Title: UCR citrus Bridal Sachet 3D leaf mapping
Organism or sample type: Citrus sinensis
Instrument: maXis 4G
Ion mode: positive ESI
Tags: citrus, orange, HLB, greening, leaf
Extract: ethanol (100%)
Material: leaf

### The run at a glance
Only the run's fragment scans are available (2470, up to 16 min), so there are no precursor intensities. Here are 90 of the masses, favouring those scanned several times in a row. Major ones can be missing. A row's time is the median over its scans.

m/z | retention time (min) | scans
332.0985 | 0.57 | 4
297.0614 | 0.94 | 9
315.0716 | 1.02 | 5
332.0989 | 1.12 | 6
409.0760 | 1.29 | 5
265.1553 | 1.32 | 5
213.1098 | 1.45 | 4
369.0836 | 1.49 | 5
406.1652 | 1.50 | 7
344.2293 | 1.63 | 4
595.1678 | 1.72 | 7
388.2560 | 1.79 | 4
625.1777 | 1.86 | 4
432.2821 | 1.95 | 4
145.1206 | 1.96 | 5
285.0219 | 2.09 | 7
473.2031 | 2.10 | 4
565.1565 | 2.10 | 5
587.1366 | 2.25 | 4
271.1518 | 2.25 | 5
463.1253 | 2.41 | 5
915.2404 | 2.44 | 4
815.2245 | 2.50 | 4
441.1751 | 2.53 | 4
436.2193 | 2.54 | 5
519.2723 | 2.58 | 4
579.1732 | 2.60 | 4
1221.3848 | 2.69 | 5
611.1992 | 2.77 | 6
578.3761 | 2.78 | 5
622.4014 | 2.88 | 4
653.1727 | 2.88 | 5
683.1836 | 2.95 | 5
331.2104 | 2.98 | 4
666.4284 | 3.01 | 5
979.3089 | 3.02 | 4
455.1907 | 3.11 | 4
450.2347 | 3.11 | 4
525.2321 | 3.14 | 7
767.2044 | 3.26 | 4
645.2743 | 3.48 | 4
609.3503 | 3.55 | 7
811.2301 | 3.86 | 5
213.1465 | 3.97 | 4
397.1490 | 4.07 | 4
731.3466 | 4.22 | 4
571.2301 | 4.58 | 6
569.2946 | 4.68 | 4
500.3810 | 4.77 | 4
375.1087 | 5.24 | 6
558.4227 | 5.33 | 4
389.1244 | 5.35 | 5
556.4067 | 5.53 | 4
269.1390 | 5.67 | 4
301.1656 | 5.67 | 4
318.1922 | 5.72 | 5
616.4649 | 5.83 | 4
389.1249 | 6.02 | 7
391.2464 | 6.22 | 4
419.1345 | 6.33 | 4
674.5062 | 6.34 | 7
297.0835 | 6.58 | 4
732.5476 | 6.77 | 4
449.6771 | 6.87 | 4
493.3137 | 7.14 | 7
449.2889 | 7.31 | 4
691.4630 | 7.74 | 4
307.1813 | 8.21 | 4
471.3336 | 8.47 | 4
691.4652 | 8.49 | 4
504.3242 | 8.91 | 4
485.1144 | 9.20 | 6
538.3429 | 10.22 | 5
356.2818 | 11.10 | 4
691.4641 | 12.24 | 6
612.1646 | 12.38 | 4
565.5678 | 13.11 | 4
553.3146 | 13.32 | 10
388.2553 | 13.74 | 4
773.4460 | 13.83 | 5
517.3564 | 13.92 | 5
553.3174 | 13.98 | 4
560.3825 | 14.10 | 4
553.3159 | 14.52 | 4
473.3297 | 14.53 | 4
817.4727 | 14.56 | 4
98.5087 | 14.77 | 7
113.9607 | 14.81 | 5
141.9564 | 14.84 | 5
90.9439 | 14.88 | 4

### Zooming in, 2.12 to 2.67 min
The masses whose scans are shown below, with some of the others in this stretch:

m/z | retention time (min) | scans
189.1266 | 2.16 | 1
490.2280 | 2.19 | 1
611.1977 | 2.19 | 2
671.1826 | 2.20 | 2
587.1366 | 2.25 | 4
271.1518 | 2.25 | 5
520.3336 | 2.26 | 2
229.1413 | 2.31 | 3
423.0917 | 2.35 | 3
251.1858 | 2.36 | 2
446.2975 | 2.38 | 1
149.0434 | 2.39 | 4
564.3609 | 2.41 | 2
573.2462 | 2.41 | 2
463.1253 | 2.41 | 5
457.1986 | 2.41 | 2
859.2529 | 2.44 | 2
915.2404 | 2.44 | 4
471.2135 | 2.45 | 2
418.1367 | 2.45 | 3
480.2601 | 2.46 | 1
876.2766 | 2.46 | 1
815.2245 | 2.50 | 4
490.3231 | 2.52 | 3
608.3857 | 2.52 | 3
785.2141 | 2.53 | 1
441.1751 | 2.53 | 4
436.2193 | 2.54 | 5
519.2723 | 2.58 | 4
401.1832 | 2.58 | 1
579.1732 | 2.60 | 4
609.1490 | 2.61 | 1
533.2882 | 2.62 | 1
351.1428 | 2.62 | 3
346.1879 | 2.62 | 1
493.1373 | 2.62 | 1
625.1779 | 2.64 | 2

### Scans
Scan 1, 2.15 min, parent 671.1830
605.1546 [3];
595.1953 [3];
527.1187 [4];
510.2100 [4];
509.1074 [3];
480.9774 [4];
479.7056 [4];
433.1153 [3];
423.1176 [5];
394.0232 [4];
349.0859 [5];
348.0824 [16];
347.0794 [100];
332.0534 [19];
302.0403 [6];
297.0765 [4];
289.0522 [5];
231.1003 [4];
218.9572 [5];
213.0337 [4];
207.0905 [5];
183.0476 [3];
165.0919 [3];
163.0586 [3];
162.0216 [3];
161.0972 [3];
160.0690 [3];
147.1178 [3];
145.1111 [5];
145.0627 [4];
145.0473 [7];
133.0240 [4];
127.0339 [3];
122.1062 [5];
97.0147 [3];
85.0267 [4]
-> Likely formula C29H34O18 ([M+H]+, ion C29H35O18+). Confidence 0.84.
Chance of each structure for C29H34O18 [M+H]+: 7% COc1cc(-c2oc3cc(O)c(OC)c(O)c3c(=O)c2OC2OC(COC3OC(CO)C(O)C(O)C3O)C(O)C(O)C2O)ccc1O | 5% COc1cc(-c2oc3cc(O)c(OC)c(O)c3c(=O)c2OC2OC(CO)C(O)C(O)C2OC2OC(CO)C(O)C(O)C2O)ccc1O | 88% not listed
Peaks: 85.0267 C4H5O2+ | 289.0522 C11H13O9+ | 347.0794 C10H19O13+

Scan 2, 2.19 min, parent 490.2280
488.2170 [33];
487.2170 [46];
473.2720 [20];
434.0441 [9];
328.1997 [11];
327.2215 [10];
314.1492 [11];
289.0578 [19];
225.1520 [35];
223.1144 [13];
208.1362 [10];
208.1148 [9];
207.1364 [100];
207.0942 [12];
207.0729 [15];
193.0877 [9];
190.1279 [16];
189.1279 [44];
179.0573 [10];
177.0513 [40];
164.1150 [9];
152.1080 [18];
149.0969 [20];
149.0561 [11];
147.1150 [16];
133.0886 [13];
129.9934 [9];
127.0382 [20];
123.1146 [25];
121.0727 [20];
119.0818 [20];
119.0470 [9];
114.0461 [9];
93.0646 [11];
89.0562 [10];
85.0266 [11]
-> Ion formula probably C22H36NO11+. Confidence 0.82.
Peaks: 85.0266 C4H5O2+ | 127.0382 C6H7O3+ | 147.1150 C11H15+ | 149.0969 C10H13O+ | 152.1080 C9H14NO+ | 189.1279 C13H17O+ | 207.1364 C13H19O2+

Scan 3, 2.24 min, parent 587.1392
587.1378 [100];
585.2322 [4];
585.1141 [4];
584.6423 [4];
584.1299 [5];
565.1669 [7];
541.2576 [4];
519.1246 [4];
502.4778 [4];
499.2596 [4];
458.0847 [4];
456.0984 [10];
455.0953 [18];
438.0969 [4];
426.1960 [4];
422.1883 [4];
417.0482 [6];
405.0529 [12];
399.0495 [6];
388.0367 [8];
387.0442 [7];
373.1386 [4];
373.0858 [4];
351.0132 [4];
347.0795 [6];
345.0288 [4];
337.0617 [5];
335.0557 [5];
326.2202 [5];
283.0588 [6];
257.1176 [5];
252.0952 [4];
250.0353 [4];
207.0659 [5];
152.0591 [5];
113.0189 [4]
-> Ion formula probably C26H28NaO14+. A better scan would help confirm this. Confidence 0.82.
Chance of each structure for C26H28O14 [M+Na]+: 13% Isovitexin 2''-O-arabinoside, O=c1cc(-c2ccc(O)cc2)oc2cc(O)c(C3OC(CO)C(O)C(O)C3OC3OCC(O)C(O)C3O)c(O)c12 | 6% O=c1cc(-c2ccc(O)cc2)oc2c(C3OC(CO)C(O)C(O)C3OC3OC(CO)C(O)C3O)c(O)cc(O)c12 | 4% O=c1cc(-c2ccc(O)cc2)oc2c(C3OC(CO)C(O)C(O)C3OC3OCC(O)C(O)C3O)c(O)cc(O)c12 | 3% O=c1cc(-c2ccc(O)cc2)oc2c(C3OC(CO)C(OC4OCC(O)C(O)C4O)C(O)C3O)c(O)cc(O)c12 | 74% not listed
Peaks: 207.0659 C11H11O4+ | 257.1176 C16H17O3+ | 337.0617 C8H17O14+ | 347.0795 C10H19O13+ | 373.0858 C17H18NaO8+ | 405.0529 C20H14NaO8+ (loss of C6H14O6) | 587.1378 C26H28NaO14+ (precursor)

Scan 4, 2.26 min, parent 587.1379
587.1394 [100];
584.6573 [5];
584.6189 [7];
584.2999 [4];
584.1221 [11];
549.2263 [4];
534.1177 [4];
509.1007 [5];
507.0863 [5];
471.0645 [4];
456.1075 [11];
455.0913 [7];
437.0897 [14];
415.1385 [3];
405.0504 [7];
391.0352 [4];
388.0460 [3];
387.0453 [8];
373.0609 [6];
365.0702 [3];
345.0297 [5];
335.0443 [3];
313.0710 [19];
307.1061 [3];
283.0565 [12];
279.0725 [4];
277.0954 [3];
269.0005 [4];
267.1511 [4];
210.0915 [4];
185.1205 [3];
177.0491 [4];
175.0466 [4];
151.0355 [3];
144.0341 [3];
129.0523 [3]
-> Ion formula probably C26H28NaO14+. A better scan would help confirm this. Confidence 0.82.
Peaks: 129.0523 C4H10NaO3+ | 151.0355 C6H8NaO3+ | 279.0725 C10H15O9+ | 307.1061 C21H16NaO+ | 335.0443 C8H15O14+ | 345.0297 C9H13O14+ | 455.0913 C21H20NaO10+ (loss of C5H8O4) | 509.1007 C24H22NaO11+ (loss of C2H6O3) | 587.1394 C26H28NaO14+ (precursor)

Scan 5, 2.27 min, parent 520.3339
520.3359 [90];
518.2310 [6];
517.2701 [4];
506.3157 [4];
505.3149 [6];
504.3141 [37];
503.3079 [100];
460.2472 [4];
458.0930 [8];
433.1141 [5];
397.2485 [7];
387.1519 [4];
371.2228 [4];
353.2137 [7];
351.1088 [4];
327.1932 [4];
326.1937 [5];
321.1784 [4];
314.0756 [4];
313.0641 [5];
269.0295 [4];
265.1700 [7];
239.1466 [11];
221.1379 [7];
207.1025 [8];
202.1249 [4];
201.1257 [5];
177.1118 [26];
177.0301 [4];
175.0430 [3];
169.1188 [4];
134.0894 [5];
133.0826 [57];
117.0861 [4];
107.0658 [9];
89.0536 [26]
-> [M+NH4]+ of C22H46O12, probably undecaethylene glycol, OCCOCCOCCOCCOCCOCCOCCOCCOCCOCCOCCO. A better scan would help confirm this. Confidence 0.83.
Chance of each structure for C22H46O12 [M+NH4]+: 83% undecaethylene glycol, OCCOCCOCCOCCOCCOCCOCCOCCOCCOCCOCCO | 17% not listed
Peaks: 177.1118 C8H17O4+ from *CCOCCOCCOCCO | 201.1257 C14H17O+ | 207.1025 C12H15O3+ | 221.1379 C10H21O5+ from *CCOCCOCCOCCOCCO | 239.1466 C10H23O6+ from *OCCOCCOCCOCCOCCO | 503.3079 C22H47O12+ (loss of NH3) | 520.3359 C22H50NO12+ (precursor)

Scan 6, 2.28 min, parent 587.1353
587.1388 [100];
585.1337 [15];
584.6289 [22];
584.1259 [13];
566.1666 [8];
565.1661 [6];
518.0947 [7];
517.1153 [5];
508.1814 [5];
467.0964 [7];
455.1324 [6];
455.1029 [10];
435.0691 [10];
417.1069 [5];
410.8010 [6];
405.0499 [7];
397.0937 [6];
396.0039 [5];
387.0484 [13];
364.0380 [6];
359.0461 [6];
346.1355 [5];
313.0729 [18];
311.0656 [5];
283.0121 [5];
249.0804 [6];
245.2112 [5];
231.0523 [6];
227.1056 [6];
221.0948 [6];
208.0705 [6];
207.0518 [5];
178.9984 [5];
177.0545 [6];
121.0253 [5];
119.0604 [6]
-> Ion formula C26H28NaO14+; adduct and structure open. A better scan would help confirm this.

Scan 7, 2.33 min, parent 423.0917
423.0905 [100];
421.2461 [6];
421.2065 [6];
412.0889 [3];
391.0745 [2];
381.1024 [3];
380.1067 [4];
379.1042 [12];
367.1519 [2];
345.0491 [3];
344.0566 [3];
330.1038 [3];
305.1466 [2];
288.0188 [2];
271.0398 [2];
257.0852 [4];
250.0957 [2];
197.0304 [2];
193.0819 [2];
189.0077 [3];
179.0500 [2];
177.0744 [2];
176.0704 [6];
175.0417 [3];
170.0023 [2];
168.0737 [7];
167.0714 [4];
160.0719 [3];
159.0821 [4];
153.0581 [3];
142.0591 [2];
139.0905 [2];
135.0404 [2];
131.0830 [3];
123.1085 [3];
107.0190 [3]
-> Ion formula probably C17H20NaO11+. A better scan would help confirm this.

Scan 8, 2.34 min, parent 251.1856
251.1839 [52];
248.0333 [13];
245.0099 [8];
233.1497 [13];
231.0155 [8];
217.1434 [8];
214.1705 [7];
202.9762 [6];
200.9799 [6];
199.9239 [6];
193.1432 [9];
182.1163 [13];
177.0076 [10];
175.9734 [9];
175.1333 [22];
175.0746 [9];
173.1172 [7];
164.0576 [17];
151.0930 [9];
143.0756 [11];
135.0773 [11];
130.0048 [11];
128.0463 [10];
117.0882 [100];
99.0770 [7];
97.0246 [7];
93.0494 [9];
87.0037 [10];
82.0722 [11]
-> Ion formula probably C12H27O5+. A better scan would help confirm this. Much of the strong signal is not assigned to this ion.

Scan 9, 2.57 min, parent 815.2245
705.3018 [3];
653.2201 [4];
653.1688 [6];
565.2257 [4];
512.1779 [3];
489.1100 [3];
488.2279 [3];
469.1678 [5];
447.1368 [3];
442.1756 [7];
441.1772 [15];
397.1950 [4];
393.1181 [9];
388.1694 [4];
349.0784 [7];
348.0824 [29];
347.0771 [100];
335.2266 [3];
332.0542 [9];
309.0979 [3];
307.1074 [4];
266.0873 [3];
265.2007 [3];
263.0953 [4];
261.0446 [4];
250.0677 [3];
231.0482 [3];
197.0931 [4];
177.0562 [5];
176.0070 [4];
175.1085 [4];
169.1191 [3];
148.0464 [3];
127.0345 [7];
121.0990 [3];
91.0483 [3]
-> Likely formula C35H42O22 ([M+H]+, ion C35H43O22+). Confidence 0.79.
Peaks: 347.0771 C17H15O8+ | 349.0784 C13H17O11+ | 393.1181 C19H21O9+ | 441.1772 C21H29O10+ | 469.1678 C22H29O11+ | 653.1688 C29H33O17+ (loss of C6H10O5)

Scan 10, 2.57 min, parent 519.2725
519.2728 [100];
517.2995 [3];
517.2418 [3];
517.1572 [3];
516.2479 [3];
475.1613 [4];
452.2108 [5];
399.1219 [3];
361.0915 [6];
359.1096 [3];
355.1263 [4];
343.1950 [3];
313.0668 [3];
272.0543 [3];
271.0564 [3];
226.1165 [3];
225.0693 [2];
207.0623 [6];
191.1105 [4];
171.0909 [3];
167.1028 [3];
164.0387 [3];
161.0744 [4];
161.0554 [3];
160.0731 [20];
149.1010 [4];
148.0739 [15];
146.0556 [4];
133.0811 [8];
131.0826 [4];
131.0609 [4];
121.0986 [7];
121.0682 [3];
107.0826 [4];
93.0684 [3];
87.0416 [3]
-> Likely formula C27H38N2O8 ([M+H]+, ion C27H39N2O8+). A better scan would help confirm this. Confidence 0.72.
Peaks: 93.0684 C7H9+ | 107.0826 C3H11N2O2+ | 131.0609 C8H7N2+ | 148.0739 C9H10NO+ | 161.0554 C5H9N2O4+ | 167.1028 C5H15N2O4+ | 171.0909 C11H11N2+ | 207.0623 C6H11N2O6+ | 271.0564 C10H11N2O7+ | 272.0543 C14H10NO5+ | 313.0668 C12H13N2O8+ | 359.1096 C19H19O7+ (loss of C8H20N2O) | 361.0915 C18H17O8+ (loss of C9H22N2) | 519.2728 C27H39N2O8+ (precursor)

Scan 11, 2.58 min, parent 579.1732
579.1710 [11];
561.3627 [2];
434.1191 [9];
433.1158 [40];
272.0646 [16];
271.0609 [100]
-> [M+H]+ of C27H30O14; a weak lead is Isorhoifolin, CC1OC(OCC2OC(Oc3cc(O)c4c(=O)cc(-c5ccc(O)cc5)oc4c3)C(O)C(O)C2O)C(O)C(O)C1O or something close to it. Confidence 0.68.
Peaks: 271.0609 C15H11O5+ | 579.1710 C27H31O14+ (precursor)

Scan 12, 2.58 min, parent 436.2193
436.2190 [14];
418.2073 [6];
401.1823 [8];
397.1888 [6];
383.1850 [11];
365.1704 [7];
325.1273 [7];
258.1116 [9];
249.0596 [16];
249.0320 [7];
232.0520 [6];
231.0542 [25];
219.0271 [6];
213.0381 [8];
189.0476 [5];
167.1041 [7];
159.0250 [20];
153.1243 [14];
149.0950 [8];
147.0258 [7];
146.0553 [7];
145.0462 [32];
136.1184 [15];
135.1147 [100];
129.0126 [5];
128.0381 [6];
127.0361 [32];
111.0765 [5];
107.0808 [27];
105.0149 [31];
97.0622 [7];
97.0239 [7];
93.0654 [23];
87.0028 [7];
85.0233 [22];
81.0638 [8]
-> Ion formula C19H34NO10+; adduct and structure open. A better scan would help confirm this. Much of the strong signal is not assigned to this ion.

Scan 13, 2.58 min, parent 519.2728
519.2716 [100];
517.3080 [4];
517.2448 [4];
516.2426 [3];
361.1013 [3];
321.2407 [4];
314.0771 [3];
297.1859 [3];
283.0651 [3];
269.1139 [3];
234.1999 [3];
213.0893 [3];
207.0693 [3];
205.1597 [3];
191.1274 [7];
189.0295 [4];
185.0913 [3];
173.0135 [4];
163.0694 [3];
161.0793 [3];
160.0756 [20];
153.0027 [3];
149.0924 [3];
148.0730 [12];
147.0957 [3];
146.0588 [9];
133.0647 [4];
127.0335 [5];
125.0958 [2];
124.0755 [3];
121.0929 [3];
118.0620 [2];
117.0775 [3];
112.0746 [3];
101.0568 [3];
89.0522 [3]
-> Likely formula C27H38N2O8 ([M+H]+, ion C27H39N2O8+). A better scan would help confirm this. Confidence 0.71.
Peaks: 112.0746 C6H10NO+ | 124.0755 C7H10NO+ | 125.0958 C8H13O+ | 133.0647 C9H9O+ | 146.0588 C9H8NO+ | 149.0924 C5H13N2O3+ | 160.0756 C10H10NO+ | 163.0694 C5H11N2O4+ | 185.0913 C8H13N2O3+ | 189.0295 C9H5N2O3+ | 191.1274 C9H19O4+ | 205.1597 C14H21O+ | 213.0893 C14H13O2+ | 297.1859 C20H25O2+ | 321.2407 C20H33O3+ (loss of C7H6N2O5) | 361.1013 C17H17N2O7+ (loss of C10H22O) | 519.2716 C27H39N2O8+ (precursor)

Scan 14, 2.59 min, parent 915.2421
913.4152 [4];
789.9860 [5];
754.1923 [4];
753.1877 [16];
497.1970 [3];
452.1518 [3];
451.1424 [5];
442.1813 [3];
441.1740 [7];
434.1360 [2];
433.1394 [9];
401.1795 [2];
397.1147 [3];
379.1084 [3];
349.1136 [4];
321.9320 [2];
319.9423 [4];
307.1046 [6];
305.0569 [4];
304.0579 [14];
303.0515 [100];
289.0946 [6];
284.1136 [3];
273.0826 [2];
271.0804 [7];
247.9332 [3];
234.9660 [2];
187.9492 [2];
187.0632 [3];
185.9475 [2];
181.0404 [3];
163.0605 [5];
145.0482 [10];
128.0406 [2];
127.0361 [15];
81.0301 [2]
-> Likely formula C39H46O25 ([M+H]+, ion C39H47O25+). Confidence 0.87.
Peaks: 145.0482 C6H9O4+ | 163.0605 C6H11O5+ | 271.0804 C12H15O7+ | 303.0515 C15H11O7+ | 433.1394 C29H21O4+ | 441.1740 C21H29O10+

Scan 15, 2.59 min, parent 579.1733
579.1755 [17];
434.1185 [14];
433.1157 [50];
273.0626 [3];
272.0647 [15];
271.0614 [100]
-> [M+H]+ of C27H30O14; a weak lead is Isorhoifolin, CC1OC(OCC2OC(Oc3cc(O)c4c(=O)cc(-c5ccc(O)cc5)oc4c3)C(O)C(O)C2O)C(O)C(O)C1O or something close to it. Confidence 0.68.
Peaks: 271.0614 C15H11O5+ | 579.1755 C27H31O14+ (precursor)

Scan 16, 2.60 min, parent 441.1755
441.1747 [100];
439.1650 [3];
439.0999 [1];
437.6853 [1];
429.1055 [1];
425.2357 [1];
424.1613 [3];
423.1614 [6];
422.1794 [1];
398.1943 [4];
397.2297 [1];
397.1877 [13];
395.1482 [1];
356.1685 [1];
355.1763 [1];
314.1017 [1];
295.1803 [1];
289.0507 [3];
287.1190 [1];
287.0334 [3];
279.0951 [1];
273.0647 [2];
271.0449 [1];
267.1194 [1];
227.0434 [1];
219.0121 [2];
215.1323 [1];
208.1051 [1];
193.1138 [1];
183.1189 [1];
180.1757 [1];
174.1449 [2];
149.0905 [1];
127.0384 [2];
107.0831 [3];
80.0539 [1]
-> Ion formula probably C19H30NaO10+. A better scan would help confirm this.

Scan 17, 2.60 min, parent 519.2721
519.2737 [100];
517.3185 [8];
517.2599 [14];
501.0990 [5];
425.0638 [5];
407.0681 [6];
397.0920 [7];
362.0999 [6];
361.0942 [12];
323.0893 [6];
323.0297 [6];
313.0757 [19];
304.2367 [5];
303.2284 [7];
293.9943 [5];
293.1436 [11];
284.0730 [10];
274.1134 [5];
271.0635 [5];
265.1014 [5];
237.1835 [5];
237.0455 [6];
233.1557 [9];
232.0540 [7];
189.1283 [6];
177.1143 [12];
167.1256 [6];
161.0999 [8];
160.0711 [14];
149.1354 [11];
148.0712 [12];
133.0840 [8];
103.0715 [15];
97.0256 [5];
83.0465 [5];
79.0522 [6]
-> Likely formula C27H38N2O8 ([M+H]+, ion C27H39N2O8+). A better scan would help confirm this. Confidence 0.72.
Peaks: 189.1283 C13H17O+ | 237.1835 C15H25O2+ | 284.0730 C12H14NO7+ | 323.0893 C14H15N2O7+ (loss of C13H24O) | 519.2737 C27H39N2O8+ (precursor)

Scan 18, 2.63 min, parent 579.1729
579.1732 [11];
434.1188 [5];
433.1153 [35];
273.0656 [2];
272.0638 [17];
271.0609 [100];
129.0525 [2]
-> [M+H]+ of C27H30O14; a weak lead is Isorhoifolin, CC1OC(OCC2OC(Oc3cc(O)c4c(=O)cc(-c5ccc(O)cc5)oc4c3)C(O)C(O)C2O)C(O)C(O)C1O or something close to it. Confidence 0.68.
Peaks: 271.0609 C15H11O5+ | 433.1153 C21H21O10+ (loss of C6H10O4) | 579.1732 C27H31O14+ (precursor)

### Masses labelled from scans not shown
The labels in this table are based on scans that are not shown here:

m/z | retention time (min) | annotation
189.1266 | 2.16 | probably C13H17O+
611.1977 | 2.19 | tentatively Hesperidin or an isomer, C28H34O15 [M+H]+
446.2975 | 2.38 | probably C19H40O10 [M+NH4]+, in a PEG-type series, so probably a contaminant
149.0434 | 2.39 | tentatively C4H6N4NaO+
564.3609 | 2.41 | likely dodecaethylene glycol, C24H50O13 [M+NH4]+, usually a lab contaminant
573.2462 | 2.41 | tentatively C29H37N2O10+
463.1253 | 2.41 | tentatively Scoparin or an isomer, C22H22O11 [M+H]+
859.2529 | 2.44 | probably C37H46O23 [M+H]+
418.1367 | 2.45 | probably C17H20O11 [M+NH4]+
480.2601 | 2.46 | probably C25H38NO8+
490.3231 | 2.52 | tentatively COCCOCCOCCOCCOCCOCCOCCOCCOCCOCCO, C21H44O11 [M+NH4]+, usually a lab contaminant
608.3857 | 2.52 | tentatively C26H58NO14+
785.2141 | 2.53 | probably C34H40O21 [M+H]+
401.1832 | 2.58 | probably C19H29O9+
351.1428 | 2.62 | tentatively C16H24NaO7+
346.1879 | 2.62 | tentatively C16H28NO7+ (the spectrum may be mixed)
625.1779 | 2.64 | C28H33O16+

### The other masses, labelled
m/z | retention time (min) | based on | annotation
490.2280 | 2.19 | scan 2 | tentatively C22H36NO11+
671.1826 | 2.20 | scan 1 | probably C29H34O18 [M+H]+
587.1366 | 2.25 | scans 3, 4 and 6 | tentatively C26H28NaO14+
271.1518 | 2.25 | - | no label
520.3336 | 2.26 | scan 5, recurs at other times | likely undecaethylene glycol, C22H46O12 [M+NH4]+, usually a lab contaminant (perhaps background, or a peak's tail)
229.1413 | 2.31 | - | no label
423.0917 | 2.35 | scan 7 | tentatively C17H20NaO11+
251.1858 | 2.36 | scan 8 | tentatively C12H27O5+ (the spectrum may be mixed)
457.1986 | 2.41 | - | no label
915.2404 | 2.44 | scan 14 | probably C39H46O25 [M+H]+
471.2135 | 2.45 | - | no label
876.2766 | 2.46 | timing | probably [M+NH4]+ of the molecule that gives 859.2529 (C37H46O23)
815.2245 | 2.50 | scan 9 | probably C35H42O22 [M+H]+
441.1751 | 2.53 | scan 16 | tentatively C19H30NaO10+
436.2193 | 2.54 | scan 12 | probably C19H34NO10+ (the spectrum may be mixed)
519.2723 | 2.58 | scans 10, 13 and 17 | probably C27H38N2O8 [M+H]+
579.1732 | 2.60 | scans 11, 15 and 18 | tentatively Isorhoifolin or an isomer, C27H30O14 [M+H]+
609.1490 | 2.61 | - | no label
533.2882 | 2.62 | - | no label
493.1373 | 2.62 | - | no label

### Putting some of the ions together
- At 2.44 min, 2 masses probably come from one molecule, C37H46O23: 859.2529 [M+H]+ and 876.2766 [M+NH4]+.